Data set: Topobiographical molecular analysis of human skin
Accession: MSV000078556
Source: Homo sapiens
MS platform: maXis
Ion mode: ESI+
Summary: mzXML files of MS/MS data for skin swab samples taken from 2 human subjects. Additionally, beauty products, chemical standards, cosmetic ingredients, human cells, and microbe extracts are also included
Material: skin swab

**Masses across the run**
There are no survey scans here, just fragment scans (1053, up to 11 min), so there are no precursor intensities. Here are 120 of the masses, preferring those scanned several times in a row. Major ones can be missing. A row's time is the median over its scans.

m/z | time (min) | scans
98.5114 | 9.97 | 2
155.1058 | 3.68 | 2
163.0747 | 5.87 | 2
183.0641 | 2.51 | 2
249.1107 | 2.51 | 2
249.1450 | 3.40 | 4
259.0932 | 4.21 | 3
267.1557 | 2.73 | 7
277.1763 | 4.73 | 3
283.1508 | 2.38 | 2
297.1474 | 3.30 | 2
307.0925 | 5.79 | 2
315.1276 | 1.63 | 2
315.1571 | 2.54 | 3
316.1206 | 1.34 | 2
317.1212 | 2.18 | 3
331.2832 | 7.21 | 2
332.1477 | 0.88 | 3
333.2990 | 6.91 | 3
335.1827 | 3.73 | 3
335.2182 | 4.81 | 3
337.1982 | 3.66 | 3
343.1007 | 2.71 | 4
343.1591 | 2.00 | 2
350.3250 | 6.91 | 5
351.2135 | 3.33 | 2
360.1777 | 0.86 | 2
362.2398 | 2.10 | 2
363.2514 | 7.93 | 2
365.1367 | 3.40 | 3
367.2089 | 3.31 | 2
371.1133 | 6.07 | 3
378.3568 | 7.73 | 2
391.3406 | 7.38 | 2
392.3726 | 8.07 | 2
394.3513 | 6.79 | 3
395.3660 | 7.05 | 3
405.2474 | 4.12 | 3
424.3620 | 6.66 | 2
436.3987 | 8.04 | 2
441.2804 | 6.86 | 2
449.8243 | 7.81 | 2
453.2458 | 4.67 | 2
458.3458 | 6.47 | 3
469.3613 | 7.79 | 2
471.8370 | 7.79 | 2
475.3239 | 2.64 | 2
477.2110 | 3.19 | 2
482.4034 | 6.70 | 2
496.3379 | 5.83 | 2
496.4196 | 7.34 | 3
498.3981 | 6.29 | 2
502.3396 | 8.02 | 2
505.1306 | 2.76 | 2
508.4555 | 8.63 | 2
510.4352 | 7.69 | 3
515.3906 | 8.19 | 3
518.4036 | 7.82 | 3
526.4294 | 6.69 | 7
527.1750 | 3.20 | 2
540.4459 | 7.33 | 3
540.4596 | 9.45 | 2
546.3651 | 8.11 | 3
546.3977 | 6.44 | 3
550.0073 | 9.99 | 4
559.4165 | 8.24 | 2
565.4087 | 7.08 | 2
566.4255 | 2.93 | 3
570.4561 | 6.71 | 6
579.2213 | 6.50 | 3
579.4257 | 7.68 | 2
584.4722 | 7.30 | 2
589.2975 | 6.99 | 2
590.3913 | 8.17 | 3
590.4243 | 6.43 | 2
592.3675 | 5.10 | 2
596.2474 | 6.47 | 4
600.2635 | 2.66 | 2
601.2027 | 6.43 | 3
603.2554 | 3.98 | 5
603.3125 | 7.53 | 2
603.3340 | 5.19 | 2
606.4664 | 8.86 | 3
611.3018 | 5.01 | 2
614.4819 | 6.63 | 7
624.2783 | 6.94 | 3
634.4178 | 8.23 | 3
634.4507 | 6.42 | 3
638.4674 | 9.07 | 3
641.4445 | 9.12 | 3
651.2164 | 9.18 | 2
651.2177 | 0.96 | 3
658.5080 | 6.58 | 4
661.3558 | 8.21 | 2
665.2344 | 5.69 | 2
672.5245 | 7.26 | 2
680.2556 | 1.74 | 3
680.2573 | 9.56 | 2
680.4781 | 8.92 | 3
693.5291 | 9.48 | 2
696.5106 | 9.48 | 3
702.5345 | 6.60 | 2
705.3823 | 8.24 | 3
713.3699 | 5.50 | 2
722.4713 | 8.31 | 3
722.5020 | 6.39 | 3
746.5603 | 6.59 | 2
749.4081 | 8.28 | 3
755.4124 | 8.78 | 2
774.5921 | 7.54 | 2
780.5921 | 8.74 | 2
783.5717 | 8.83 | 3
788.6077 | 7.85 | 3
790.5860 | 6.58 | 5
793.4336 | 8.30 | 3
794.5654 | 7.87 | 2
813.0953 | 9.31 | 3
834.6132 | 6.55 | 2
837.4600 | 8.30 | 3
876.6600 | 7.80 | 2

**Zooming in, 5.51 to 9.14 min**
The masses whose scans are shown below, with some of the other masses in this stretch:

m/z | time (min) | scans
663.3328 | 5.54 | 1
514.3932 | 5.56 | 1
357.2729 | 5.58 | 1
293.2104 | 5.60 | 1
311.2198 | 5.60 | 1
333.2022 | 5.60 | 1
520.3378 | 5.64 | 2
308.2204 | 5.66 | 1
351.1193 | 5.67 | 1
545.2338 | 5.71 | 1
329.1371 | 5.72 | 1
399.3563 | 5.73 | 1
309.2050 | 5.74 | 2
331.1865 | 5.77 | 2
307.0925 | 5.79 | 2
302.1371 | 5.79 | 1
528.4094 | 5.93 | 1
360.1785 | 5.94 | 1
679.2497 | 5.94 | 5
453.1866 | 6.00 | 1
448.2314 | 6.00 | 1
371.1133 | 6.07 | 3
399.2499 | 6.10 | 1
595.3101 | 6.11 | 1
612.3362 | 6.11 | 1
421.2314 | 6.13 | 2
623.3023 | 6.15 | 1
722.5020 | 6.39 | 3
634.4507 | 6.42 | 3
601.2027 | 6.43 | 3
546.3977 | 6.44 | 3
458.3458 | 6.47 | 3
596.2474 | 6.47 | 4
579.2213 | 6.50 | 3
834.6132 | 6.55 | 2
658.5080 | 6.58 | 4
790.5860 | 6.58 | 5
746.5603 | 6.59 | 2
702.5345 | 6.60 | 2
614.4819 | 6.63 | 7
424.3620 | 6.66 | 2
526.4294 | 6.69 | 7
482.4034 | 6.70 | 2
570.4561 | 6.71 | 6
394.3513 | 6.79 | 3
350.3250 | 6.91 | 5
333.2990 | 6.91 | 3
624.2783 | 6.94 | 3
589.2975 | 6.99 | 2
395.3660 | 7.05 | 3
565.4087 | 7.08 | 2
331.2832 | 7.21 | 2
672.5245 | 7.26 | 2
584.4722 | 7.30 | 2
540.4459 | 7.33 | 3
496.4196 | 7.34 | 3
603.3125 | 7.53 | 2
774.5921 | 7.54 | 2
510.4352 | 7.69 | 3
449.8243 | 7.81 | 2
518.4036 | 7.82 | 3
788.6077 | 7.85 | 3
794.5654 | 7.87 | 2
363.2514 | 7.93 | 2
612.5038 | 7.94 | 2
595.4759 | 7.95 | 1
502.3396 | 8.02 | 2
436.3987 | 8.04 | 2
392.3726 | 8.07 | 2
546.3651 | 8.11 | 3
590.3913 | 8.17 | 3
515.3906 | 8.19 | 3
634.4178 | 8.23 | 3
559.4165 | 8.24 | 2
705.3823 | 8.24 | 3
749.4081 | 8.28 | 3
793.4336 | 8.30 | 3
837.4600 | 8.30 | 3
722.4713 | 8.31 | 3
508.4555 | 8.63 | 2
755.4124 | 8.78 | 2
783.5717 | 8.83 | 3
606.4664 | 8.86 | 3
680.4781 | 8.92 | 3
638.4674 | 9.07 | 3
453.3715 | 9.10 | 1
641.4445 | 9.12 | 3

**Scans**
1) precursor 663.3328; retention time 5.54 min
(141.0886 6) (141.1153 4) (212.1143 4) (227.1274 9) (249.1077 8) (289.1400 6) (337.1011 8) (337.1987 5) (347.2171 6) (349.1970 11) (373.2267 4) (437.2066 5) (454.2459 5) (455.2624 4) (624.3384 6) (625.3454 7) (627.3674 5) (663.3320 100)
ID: C33H52NaO12+; most likely C33H52O12 as [M+Na]+. No structure assigned. Another ion of the same compound would help confirm this.
Peak formulas, by exact mass:
- 663.3320 precursor
- 249.1077 C12H18NaO4+
- 227.1274 C12H19O4+

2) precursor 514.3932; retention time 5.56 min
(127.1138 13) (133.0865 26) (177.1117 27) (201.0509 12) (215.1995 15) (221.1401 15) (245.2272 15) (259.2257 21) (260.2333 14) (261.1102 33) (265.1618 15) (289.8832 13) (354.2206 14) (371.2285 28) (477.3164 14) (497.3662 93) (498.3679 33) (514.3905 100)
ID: C25H56NO9+; most likely C25H52O9 as [M+NH4]+. No structure assigned. A better scan would help confirm this.
Candidates for C25H52O9 [M+NH4]+, with the chance of each:
- CCCCCCCCCOCCOCCOCCOCCOCCOCCOCCOCCO, p=0.38
- other, p=0.62
Peak formulas, by exact mass:
- 514.3905 precursor
- 497.3662 C25H53O9+ loss of NH3
- 371.2285 C16H35O9+
- 265.1618 C12H25O6+
- 259.2257 C15H31O3+
- 245.2272 C18H29+
- 215.1995 C13H27O2+
- 177.1117 C8H17O4+
- 133.0865 C6H13O3+

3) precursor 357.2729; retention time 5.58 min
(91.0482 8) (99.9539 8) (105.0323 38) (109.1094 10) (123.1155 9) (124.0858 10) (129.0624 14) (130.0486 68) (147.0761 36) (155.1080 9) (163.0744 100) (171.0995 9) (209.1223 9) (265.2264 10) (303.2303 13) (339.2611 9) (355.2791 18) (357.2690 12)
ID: [M+H]+ of C19H36N2O4; a weak lead is Gln-C14:0, CCCCCCCCCCCCCC(=O)NC(CCC(N)=O)C(=O)O or something close to it. A better scan would help confirm this.
Candidates for C19H36N2O4 [M+H]+, with the chance of each:
- Gln-C14:0, CCCCCCCCCCCCCC(=O)NC(CCC(N)=O)C(=O)O, p=0.15
- 5-amino-5-oxo-4-(tetradecanoylamino)pentanoic acid, CCCCCCCCCCCCCC(=O)NC(CCC(=O)O)C(N)=O, p=0.03
- other, p=0.82
Peak formulas, by exact mass:
- 357.2690 precursor
- 339.2611 C19H35N2O3+ loss of H2O
- 265.2264 C16H29N2O+ loss of C3H8O3
- 171.0995 C9H15O3+
- 163.0744 C10H11O2+
- 147.0761 C5H11N2O3+
- 130.0486 C5H8NO3+
- 123.1155 C9H15+
- 105.0323 C7H5O+
- 91.0482 C2H7N2O2+

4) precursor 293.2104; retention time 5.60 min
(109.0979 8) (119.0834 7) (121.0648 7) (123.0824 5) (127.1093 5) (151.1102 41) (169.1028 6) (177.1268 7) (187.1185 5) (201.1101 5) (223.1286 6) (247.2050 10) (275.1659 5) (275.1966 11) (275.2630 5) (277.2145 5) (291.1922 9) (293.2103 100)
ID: Tentative composition C18H29O3+.
Candidates for C18H28O3 [M+H]+, with the chance of each:
- Mueggelone, CCC=CCC1OC1C=CC1CCCCCCCC(=O)O1, p=0.16
- other, p=0.84
Peak formulas, by exact mass:
- 293.2103 precursor
- 275.1966 C18H27O2+ loss of H2O
- 247.2050 C17H27O+ loss of CH2O2
- 177.1268 C12H17O+
- 151.1102 C10H15O+
- 127.1093 C8H15O+
- 121.0648 C8H9O+
- 119.0834 C9H11+

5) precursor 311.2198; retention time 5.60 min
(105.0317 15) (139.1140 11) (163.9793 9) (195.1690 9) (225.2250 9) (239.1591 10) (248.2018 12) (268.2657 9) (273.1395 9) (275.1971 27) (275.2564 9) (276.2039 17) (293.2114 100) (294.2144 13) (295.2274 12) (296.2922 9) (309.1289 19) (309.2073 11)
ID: Tentative composition C18H31O4+.
Peak formulas, by exact mass:
- 293.2114 C18H29O3+ loss of H2O
- 275.1971 C18H27O2+ loss of 2 H2O
- 105.0317 C7H5O+

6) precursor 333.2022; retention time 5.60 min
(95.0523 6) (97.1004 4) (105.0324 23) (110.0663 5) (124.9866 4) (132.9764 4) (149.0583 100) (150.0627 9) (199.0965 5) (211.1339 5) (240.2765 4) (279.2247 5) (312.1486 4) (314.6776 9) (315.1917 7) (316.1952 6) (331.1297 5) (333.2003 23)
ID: Tentative composition C20H29O4+. A better scan would help confirm this.
Peak formulas, by exact mass:
- 333.2003 precursor
- 315.1917 C20H27O3+ loss of H2O
- 211.1339 C12H19O3+
- 199.0965 C10H15O4+
- 149.0583 C9H9O2+
- 105.0324 C7H5O+
- 97.1004 C7H13+

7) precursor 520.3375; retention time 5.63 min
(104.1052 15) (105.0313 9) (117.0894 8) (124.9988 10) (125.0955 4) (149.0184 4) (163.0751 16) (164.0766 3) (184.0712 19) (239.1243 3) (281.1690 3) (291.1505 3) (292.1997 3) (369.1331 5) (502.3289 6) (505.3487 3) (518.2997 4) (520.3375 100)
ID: Tentative composition C26H51NO7P+.
Peak formulas, by exact mass:
- 520.3375 precursor
- 502.3289 C26H49NO6P+ loss of H2O
- 292.1997 C14H31NO3P+
- 239.1243 C13H19O4+
- 184.0712 C5H15NO4P+
- 163.0751 C10H11O2+
- 125.0955 C8H13O+
- 124.9988 C2H6O4P+
- 117.0894 C6H13O2+
- 105.0313 C7H5O+
- 104.1052 C5H14NO+

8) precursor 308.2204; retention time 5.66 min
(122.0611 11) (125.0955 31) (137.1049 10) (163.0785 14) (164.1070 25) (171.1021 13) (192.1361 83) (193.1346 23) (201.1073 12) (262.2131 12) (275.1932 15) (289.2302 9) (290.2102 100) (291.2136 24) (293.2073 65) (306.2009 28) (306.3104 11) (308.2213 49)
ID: Tentative composition C18H30NO3+. A better scan would help confirm this.
Peak formulas, by exact mass:
- 308.2213 precursor
- 290.2102 C18H28NO2+ loss of H2O
- 262.2131 C17H28NO+ loss of CH2O2
- 192.1361 C12H18NO+
- 171.1021 C9H15O3+
- 164.1070 C10H14NO+
- 125.0955 C8H13O+
- 122.0611 C7H8NO+

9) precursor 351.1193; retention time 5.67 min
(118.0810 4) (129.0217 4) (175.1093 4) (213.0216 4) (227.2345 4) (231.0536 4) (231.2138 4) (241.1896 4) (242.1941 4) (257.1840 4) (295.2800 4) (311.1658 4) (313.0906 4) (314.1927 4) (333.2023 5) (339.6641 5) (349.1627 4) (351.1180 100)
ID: The ion is C19H20NaO5+. Another ion of the same compound would help confirm this.

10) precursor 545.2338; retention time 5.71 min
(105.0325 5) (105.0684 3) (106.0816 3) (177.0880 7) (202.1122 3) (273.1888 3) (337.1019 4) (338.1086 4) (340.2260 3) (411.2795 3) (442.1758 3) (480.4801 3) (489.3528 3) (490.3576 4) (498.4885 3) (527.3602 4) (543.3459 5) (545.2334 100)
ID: The ion is C27H38NaO10+. Another ion of the same compound would help confirm this.

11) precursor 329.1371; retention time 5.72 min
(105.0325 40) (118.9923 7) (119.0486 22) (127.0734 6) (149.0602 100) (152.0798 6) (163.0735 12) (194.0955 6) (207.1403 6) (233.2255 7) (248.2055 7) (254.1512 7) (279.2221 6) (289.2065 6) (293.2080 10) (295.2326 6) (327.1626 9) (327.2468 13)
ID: C19H21O5+; most likely C19H20O5 as [M+H]+. No structure assigned.
Peak formulas, by exact mass:
- 163.0735 C10H11O2+
- 149.0602 C9H9O2+
- 127.0734 C7H11O2+
- 119.0486 C8H7O+
- 105.0325 C7H5O+

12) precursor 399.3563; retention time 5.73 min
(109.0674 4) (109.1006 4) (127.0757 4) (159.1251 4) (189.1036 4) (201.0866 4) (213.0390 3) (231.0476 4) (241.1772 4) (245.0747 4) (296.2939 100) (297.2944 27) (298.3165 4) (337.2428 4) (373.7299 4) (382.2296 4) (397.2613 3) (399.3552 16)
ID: Tentative composition C23H47N2O3+.
Candidates for C23H46N2O3 [M+H]+, with the chance of each:
- pendecamaine, CCCCCCCCCCCCCCCC(=O)NCCC[N+](C)(C)CC(=O)[O-], p=0.49
- other, p=0.51
Peak formulas, by exact mass:
- 399.3552 precursor
- 296.2939 C19H38NO+
- 127.0757 C7H11O2+

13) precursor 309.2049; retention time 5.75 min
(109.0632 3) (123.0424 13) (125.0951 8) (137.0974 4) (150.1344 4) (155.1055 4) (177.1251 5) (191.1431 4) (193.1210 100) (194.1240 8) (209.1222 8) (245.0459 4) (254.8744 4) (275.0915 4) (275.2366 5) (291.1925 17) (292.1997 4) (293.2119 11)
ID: Tentatively the lipid FA 18:4;O2 (C18H28O4, [M+H]+).
Peak formulas, by exact mass:
- 291.1925 C18H27O3+ loss of H2O
- 193.1210 C12H17O2+
- 177.1251 C12H17O+
- 125.0951 C8H13O+
- 123.0424 C7H7O2+

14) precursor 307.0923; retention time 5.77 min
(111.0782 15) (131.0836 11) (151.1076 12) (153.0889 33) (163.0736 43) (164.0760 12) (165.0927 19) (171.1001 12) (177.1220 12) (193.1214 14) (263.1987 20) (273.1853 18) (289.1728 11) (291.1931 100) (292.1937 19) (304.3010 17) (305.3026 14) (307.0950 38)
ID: Tentative composition C17H16NaO4+. Some main peaks are unassigned, so the spectrum may be mixed.

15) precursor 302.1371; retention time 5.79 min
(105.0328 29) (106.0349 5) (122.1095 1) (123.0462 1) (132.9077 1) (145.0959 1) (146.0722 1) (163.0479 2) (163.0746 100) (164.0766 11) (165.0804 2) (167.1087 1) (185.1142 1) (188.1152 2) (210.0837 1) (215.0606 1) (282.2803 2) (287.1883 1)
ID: [M+NH4]+ of C17H16O4, probably CC(COC(=O)c1ccccc1)OC(=O)c1ccccc1. Likely class: Benzene and substituted derivatives.
Candidates for C17H16O4 [M+NH4]+, with the chance of each:
- CC(COC(=O)c1ccccc1)OC(=O)c1ccccc1, p=0.80
- other, p=0.20
Peak formulas, by exact mass:
- 163.0746 C10H11O2+
- 105.0328 C7H5O+ benzoyl

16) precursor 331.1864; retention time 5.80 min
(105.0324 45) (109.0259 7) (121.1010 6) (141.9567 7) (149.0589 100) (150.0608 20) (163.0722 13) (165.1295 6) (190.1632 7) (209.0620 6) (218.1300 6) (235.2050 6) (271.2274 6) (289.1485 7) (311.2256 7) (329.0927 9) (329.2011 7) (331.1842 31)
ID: Appears at about the same time as scan 13, and the two masses fit one molecule, C18H28O4, as [M+H]+ there and [M+Na]+ here. That would make the ion C18H28NaO4+.
Candidates for C18H28O4 [M+Na]+, with the chance of each:
- 2-(2-heptoxyethoxy)ethyl benzoate, CCCCCCCOCCOCCOC(=O)c1ccccc1, p=0.24
- other, p=0.76
Peak formulas, by exact mass:
- 331.1842 precursor
- 235.2050 C16H27O+ loss of C2HNaO3
- 163.0722 C8H12NaO2+
- 149.0589 C9H9O2+
- 121.1010 C9H13+
- 105.0324 C7H5O+

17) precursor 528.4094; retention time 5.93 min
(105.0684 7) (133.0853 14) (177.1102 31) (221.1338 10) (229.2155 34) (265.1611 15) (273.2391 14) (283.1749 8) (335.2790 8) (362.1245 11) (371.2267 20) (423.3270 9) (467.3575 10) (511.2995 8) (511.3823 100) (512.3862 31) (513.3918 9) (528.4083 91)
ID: C26H58NO9+; most likely C26H54O9 as [M+NH4]+. No structure assigned. Likely class: Organooxygen compounds.
Candidates for C26H54O9 [M+NH4]+, with the chance of each:
- CCCCCCCCCCOCCOCCOCCOCCOCCOCCOCCOCCO, p=0.48
- CC(C)CCCCCCCOCCOCCOCCOCCOCCOCCOCCOCCO, p=0.05
- CCCCCC(CCC)COCCOCCOCCOCCOCCOCCOCCOCCO, p=0.04
- other, p=0.43
Peak formulas, by exact mass:
- 528.4083 precursor
- 511.3823 C26H55O9+ loss of NH3
- 467.3575 C24H51O8+ loss of C2H7NO
- 423.3270 C22H47O7+
- 371.2267 C16H35O9+
- 335.2790 C18H39O5+
- 283.1749 C12H27O7+
- 273.2391 C16H33O3+
- 265.1611 C12H25O6+
- 229.2155 C14H29O2+
- 221.1338 C17H17+
- 177.1102 C8H17O4+
- 133.0853 C6H13O3+
- 105.0684 C8H9+

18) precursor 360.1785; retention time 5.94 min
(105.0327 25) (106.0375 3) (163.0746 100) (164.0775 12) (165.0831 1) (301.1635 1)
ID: Likely Di(propylene glycol) dibenzoate, CC(COCC(C)OC(=O)c1ccccc1)OC(=O)c1ccccc1 or a close isomer (C20H22O5, [M+NH4]+). Likely class: Benzene and substituted derivatives.
Candidates for C20H22O5 [M+NH4]+, with the chance of each:
- Di(propylene glycol) dibenzoate, CC(COCC(C)OC(=O)c1ccccc1)OC(=O)c1ccccc1, p=0.31
- 2-(2-benzoyloxypropoxy)propyl benzoate, CC(COC(=O)c1ccccc1)OCC(C)OC(=O)c1ccccc1, p=0.14
- 2-(1-benzoyloxypropan-2-yloxy)propyl benzoate, CC(COC(=O)c1ccccc1)OC(C)COC(=O)c1ccccc1, p=0.06
- 3-(3-benzoyloxypropoxy)propyl benzoate, O=C(OCCCOCCCOC(=O)c1ccccc1)c1ccccc1, p=0.04
- other, p=0.45
Peak formulas, by exact mass:
- 163.0746 C10H11O2+
- 105.0327 C7H5O+

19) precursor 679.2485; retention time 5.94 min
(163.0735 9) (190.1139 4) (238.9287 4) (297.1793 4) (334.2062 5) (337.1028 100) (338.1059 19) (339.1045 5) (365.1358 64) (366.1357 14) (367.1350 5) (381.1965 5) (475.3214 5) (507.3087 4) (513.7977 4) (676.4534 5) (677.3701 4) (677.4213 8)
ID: Tentative composition C35H35N8O5S+. A better scan would help confirm this.
Candidates for C35H34N8O5S [M+H]+, with the chance of each:
- [C-]#[N+]C(=Cc1cc2c(s1)-c1ccc(N(C)CCOC(=O)NCc3ccc(COc4nc(N)nc5nc[nH]c45)cc3)cc1C2(C)C)C(=O)OC, p=0.21
- COC(=O)C(C#N)=Cc1cc2c(s1)-c1ccc(N(C)CCOC(=O)NCc3ccc(COc4nc(N)nc5nc[nH]c45)cc3)cc1C2(C)C, p=0.11
- other, p=0.68

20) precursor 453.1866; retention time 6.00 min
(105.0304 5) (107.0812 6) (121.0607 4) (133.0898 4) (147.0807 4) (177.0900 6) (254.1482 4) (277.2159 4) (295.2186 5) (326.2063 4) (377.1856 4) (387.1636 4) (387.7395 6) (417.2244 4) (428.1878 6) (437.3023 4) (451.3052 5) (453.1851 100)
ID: Tentative composition C24H30NaO7+. Another ion of the same compound would help confirm this.

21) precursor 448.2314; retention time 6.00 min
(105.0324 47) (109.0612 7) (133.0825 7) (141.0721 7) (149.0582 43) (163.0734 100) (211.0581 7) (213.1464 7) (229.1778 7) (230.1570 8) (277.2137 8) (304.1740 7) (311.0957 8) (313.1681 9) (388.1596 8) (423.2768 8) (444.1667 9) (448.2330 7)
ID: Tentative composition C24H34NO7+. A better scan would help confirm this.
Candidates for C24H30O7 [M+NH4]+, with the chance of each:
- CC(COCCOCCOCC(C)OC(=O)c1ccccc1)OC(=O)c1ccccc1, p=0.27
- other, p=0.73
Peak formulas, by exact mass:
- 448.2330 precursor
- 304.1740 C14H26NO6+
- 277.2137 C18H29O2+
- 229.1778 C13H25O3+
- 213.1464 C12H21O3+
- 211.0581 C10H11O5+
- 163.0734 C10H11O2+
- 149.0582 C9H9O2+
- 105.0324 C7H5O+

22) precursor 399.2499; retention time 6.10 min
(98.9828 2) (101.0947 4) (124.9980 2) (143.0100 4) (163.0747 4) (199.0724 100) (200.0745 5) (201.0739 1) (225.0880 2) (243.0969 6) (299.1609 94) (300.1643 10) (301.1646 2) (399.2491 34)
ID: [M+H]+ of C18H39O7P, probably Tri(butoxyethyl)phosphate, CCCCOCCOP(=O)(OCCOCCCC)OCCOCCCC.
Candidates for C18H39O7P [M+H]+, with the chance of each:
- Tri(butoxyethyl)phosphate, CCCCOCCOP(=O)(OCCOCCCC)OCCOCCCC, p=0.90
- other, p=0.10
Peak formulas, by exact mass:
- 399.2491 precursor
- 299.1609 C12H28O6P+ (*OP(=O)(OCCOCCCC)OCCOCCCC)
- 243.0969 C8H20O6P+

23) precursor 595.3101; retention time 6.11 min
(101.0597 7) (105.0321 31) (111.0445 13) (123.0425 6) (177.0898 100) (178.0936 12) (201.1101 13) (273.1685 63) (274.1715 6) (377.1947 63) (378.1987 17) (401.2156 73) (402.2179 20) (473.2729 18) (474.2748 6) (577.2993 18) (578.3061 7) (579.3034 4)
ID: Tentative composition C31H47O11+.
Peak formulas, by exact mass:
- 577.2993 C31H45O10+ loss of H2O
- 473.2729 C24H41O9+
- 401.2156 C20H33O8+
- 377.1947 C21H29O6+
- 273.1685 C14H25O5+
- 201.1101 C10H17O4+
- 177.0898 C11H13O2+
- 123.0425 C7H7O2+
- 111.0445 C6H7O2+
- 105.0321 C7H5O+
- 101.0597 C5H9O2+

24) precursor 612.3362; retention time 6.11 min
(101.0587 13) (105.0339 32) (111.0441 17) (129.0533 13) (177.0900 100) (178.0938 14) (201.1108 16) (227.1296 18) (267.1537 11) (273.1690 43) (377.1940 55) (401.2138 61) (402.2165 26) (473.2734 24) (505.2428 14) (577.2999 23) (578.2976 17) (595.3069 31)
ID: C31H50NO11+; most likely C31H46O11 as [M+NH4]+. No structure assigned.
Peak formulas, by exact mass:
- 595.3069 C31H47O11+ loss of NH3
- 578.2976 C30H44NO10+
- 577.2999 C31H45O10+ loss of H2O + NH3
- 473.2734 C24H41O9+
- 401.2138 C20H33O8+
- 377.1940 C21H29O6+
- 273.1690 C14H25O5+
- 201.1108 C10H17O4+
- 177.0900 C11H13O2+
- 129.0533 C6H9O3+
- 111.0441 C6H7O2+
- 105.0339 C7H5O+
- 101.0587 C5H9O2+

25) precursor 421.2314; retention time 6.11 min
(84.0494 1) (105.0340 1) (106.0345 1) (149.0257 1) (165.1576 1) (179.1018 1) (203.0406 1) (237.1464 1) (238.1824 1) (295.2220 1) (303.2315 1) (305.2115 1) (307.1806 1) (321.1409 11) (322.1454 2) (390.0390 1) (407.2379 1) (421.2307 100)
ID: Appears at about the same time as scan 22, and the two masses fit one molecule, C18H39O7P, as [M+H]+ there and [M+Na]+ here. Tentatively Tri(butoxyethyl)phosphate, CCCCOCCOP(=O)(OCCOCCCC)OCCOCCCC (C18H39O7P, [M+Na]+). Likely class: Organic phosphoric acids and derivatives.
Candidates for C18H39O7P [M+Na]+, with the chance of each:
- Tri(butoxyethyl)phosphate, CCCCOCCOP(=O)(OCCOCCCC)OCCOCCCC, p=0.66
- other, p=0.34
Peak formulas, by exact mass:
- 421.2307 precursor
- 321.1409 C12H27NaO6P+
- 295.2220 C16H32NaO3+
- 105.0340 C7H5O+

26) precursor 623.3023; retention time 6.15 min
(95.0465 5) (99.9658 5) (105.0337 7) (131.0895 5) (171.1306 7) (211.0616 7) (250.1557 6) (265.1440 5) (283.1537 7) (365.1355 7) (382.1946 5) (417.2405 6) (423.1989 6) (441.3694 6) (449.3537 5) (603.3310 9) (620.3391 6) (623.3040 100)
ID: The ion is C30H48NaO12+. Another ion of the same compound would help confirm this.
Peak formulas, by exact mass:
- 623.3040 precursor
- 365.1355 C13H26NaO10+
- 283.1537 C15H23O5+
- 265.1440 C15H21O4+
- 105.0337 C7H5O+
- 95.0465 C4H8NaO+

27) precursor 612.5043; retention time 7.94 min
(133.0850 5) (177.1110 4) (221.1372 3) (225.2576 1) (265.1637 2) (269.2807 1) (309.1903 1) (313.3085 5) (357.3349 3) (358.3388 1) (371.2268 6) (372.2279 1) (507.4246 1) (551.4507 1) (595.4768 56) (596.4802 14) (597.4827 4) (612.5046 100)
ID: [M+NH4]+ of C32H66O9; a weak lead is CCCCCCCCCCCCCCCCOCCOCCOCCOCCOCCOCCOCCOCCO or something close to it. Likely class: Organooxygen compounds.
Peak formulas, by exact mass:
- 612.5046 precursor
- 595.4768 C32H67O9+ loss of NH3
- 371.2268 C16H35O9+
- 313.3085 C20H41O2+

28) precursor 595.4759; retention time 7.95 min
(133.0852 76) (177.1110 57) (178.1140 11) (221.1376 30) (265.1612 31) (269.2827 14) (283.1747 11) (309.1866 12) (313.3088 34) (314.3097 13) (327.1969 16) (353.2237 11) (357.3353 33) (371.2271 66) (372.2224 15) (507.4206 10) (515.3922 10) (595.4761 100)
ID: Appears at about the same time as scan 27, and together they fit one molecule, C32H66O9, as [M+NH4]+ there and [M+H]+ here. So this ion is probably C32H67O9+.
Candidates for C32H66O9 [M+H]+, with the chance of each:
- CCCCCCCCCCCCCCCCOCCOCCOCCOCCOCCOCCOCCOCCO, p=0.34
- other, p=0.66
Peak formulas, by exact mass:
- 595.4761 precursor
- 515.3922 C29H55O7+
- 507.4206 C28H59O7+ loss of C4H8O2
- 371.2271 C16H35O9+
- 357.3353 C22H45O3+
- 313.3088 C20H41O2+
- 283.1747 C12H27O7+
- 269.2827 C18H37O+
- 265.1612 C12H25O6+

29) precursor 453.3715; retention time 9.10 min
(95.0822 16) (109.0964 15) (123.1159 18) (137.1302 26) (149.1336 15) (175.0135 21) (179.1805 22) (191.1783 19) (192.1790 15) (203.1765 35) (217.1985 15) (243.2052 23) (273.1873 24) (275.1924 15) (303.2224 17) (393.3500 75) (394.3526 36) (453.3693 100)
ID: The ion is C31H49O2+.
Peak formulas, by exact mass:
- 453.3693 precursor
- 393.3500 C29H45+ loss of C2H4O2
- 203.1765 C15H23+
- 191.1783 C14H23+
- 179.1805 C13H23+
- 137.1302 C10H17+
- 123.1159 C9H15+

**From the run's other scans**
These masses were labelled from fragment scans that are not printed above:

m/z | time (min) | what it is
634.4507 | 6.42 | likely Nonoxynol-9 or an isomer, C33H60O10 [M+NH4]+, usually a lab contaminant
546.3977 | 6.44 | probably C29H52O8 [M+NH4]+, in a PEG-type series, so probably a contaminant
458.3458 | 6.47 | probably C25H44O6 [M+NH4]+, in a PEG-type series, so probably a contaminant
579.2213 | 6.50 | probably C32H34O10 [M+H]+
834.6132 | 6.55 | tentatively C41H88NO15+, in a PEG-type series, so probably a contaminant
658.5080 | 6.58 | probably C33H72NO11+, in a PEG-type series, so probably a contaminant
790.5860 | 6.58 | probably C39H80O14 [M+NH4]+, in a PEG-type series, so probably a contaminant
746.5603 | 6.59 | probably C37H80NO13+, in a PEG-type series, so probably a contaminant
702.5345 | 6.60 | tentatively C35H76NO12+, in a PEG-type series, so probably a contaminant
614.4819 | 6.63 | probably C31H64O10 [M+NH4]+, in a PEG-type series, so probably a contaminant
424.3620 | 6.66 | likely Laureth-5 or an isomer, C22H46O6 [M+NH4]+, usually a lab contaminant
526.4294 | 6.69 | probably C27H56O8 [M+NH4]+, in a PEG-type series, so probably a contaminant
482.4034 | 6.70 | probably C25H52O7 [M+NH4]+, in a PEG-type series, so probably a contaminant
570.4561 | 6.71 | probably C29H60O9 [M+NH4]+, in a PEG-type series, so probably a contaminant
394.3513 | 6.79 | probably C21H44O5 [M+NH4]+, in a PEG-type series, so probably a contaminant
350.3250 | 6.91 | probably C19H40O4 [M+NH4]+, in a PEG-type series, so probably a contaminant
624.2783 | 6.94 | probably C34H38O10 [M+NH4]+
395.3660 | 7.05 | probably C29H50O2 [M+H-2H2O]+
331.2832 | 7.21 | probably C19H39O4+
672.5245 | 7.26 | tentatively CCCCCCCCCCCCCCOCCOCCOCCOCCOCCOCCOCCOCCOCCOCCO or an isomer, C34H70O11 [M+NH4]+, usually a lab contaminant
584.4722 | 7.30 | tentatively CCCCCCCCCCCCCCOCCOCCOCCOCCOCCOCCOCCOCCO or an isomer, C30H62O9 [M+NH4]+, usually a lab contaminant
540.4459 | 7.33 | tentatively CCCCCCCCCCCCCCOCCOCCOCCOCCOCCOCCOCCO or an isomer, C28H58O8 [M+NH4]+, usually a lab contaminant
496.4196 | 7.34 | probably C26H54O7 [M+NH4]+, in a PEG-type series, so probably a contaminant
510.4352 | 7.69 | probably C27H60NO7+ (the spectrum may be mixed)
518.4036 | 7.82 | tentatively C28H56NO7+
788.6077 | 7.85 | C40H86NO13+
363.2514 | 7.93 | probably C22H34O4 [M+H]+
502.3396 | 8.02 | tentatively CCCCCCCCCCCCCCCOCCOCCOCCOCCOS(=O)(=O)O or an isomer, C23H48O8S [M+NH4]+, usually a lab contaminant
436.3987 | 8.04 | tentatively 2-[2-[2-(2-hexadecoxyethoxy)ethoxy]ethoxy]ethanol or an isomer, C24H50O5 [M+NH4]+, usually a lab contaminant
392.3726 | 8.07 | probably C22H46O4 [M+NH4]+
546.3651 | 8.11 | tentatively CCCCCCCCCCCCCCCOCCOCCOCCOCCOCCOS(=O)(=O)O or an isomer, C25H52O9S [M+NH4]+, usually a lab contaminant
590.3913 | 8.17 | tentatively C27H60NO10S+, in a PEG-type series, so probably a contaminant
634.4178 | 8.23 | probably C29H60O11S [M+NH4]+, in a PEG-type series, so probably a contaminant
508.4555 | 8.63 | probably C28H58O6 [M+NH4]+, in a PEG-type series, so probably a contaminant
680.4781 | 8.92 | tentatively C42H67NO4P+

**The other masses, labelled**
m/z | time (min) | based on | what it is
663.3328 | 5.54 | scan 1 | probably C33H52O12 [M+Na]+
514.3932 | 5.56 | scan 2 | probably C25H52O9 [M+NH4]+, in a PEG-type series, so probably a contaminant
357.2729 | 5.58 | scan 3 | tentatively Gln-C14:0 or an isomer, C19H36N2O4 [M+H]+
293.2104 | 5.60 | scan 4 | tentatively C18H29O3+
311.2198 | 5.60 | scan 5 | tentatively C18H31O4+
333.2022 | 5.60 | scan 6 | tentatively C20H29O4+
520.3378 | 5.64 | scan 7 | tentatively C26H51NO7P+
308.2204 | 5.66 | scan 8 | tentatively C18H30NO3+
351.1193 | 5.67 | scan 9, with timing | probably [M+Na]+ of the molecule that gives 329.1371 (C19H20O5)
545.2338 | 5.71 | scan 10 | probably C27H38NaO10+
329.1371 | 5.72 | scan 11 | probably C19H20O5 [M+H]+
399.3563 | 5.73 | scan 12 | tentatively C23H47N2O3+
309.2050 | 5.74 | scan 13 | tentatively FA 18:4;O2, C18H28O4 [M+H]+
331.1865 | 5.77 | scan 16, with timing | probably [M+Na]+ of the molecule that gives 309.2050 (tentatively FA 18:4;O2)
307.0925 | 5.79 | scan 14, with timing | probably [M+Na]+ of the molecule that gives 302.1371 (likely CC(COC(=O)c1ccccc1)OC(=O)c1ccccc1), usually a lab contaminant
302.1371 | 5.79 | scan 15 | likely CC(COC(=O)c1ccccc1)OC(=O)c1ccccc1, C17H16O4 [M+NH4]+, usually a lab contaminant
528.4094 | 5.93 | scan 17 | probably C26H54O9 [M+NH4]+
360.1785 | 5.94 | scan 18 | likely Di(propylene glycol) dibenzoate or an isomer, C20H22O5 [M+NH4]+, usually a lab contaminant
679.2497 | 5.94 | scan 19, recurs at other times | tentatively C35H35N8O5S+ (perhaps background, or a peak's tail)
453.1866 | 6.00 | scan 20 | tentatively C24H30NaO7+
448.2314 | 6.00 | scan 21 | tentatively C24H34NO7+
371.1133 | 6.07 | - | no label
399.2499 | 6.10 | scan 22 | likely Tri(butoxyethyl)phosphate, C18H39O7P [M+H]+, usually a lab contaminant
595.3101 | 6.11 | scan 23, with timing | probably [M+H]+ of the molecule that gives 612.3362 (C31H46O11)
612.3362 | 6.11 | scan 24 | probably C31H46O11 [M+NH4]+
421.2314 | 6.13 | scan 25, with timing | probably [M+Na]+ of the molecule that gives 399.2499 (likely Tri(butoxyethyl)phosphate), usually a lab contaminant
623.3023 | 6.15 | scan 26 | probably C30H48NaO12+
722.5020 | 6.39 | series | probably an ethoxylated polymer, one of a series with steps of C2H4O
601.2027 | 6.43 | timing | probably [M+Na]+ of the molecule that gives 579.2213 (C32H34O10)
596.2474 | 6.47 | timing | probably [M+NH4]+ of the molecule that gives 579.2213 (C32H34O10)
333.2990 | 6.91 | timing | probably [M+H]+ of the molecule that gives 350.3250 (C19H40O4), in a PEG-type series, so probably a contaminant
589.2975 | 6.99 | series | probably an ethoxylated polymer, one of a series with steps of C2H4O
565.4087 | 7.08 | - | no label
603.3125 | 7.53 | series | probably an ethoxylated polymer, one of a series with steps of C2H4O
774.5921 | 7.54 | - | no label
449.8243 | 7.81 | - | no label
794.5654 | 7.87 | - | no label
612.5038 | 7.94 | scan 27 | tentatively CCCCCCCCCCCCCCCCOCCOCCOCCOCCOCCOCCOCCOCCO or an isomer, C32H66O9 [M+NH4]+, usually a lab contaminant
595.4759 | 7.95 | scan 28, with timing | probably [M+H]+ of the molecule that gives 612.5038 (tentatively CCCCCCCCCCCCCCCCOCCOCCOCCOCCOCCOCCOCCOCCO or an isomer), usually a lab contaminant
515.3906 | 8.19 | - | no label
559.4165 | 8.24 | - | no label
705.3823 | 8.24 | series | probably an ethoxylated polymer, one of a series with steps of C2H4O
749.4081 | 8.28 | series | probably an ethoxylated polymer, one of a series with steps of C2H4O
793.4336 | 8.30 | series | probably an ethoxylated polymer, one of a series with steps of C2H4O
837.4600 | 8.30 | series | probably an ethoxylated polymer, one of a series with steps of C2H4O
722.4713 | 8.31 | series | probably an ethoxylated polymer, one of a series with steps of C2H4O
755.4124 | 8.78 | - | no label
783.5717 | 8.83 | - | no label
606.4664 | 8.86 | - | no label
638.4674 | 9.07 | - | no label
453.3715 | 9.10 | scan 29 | C31H49O2+
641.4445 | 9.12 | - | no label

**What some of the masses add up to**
- At 5.72 min, 2 masses probably come from one molecule, C19H20O5: 329.1371 [M+H]+ and 351.1193 [M+Na]+.
- At 5.74 min, 2 masses probably come from one molecule, tentatively FA 18:4;O2 (C18H28O4): 309.2050 [M+H]+ and 331.1865 [M+Na]+.
- At 5.79 min, 2 masses probably come from one molecule, likely CC(COC(=O)c1ccccc1)OC(=O)c1ccccc1 (C17H16O4), usually a lab contaminant: 302.1371 [M+NH4]+ and 307.0925 [M+Na]+.
- At 6.10 min, 2 masses probably come from one molecule, likely Tri(butoxyethyl)phosphate (C18H39O7P), usually a lab contaminant: 399.2499 [M+H]+ and 421.2314 [M+Na]+.
- At 6.11 min, 2 masses probably come from one molecule, C31H46O11: 612.3362 [M+NH4]+ and 595.3101 [M+H]+.
- At 6.50 min, 3 masses probably come from one molecule, C32H34O10: 579.2213 [M+H]+, 601.2027 [M+Na]+ and 596.2474 [M+NH4]+.
- At 6.91 min, 2 masses probably come from one molecule, C19H40O4, in a PEG-type series, so probably a contaminant: 350.3250 [M+NH4]+ and 333.2990 [M+H]+.
- At 7.94 min, 2 masses probably come from one molecule, tentatively CCCCCCCCCCCCCCCCOCCOCCOCCOCCOCCOCCOCCOCCO or an isomer (C32H66O9), usually a lab contaminant: 612.5038 [M+NH4]+ and 595.4759 [M+H]+.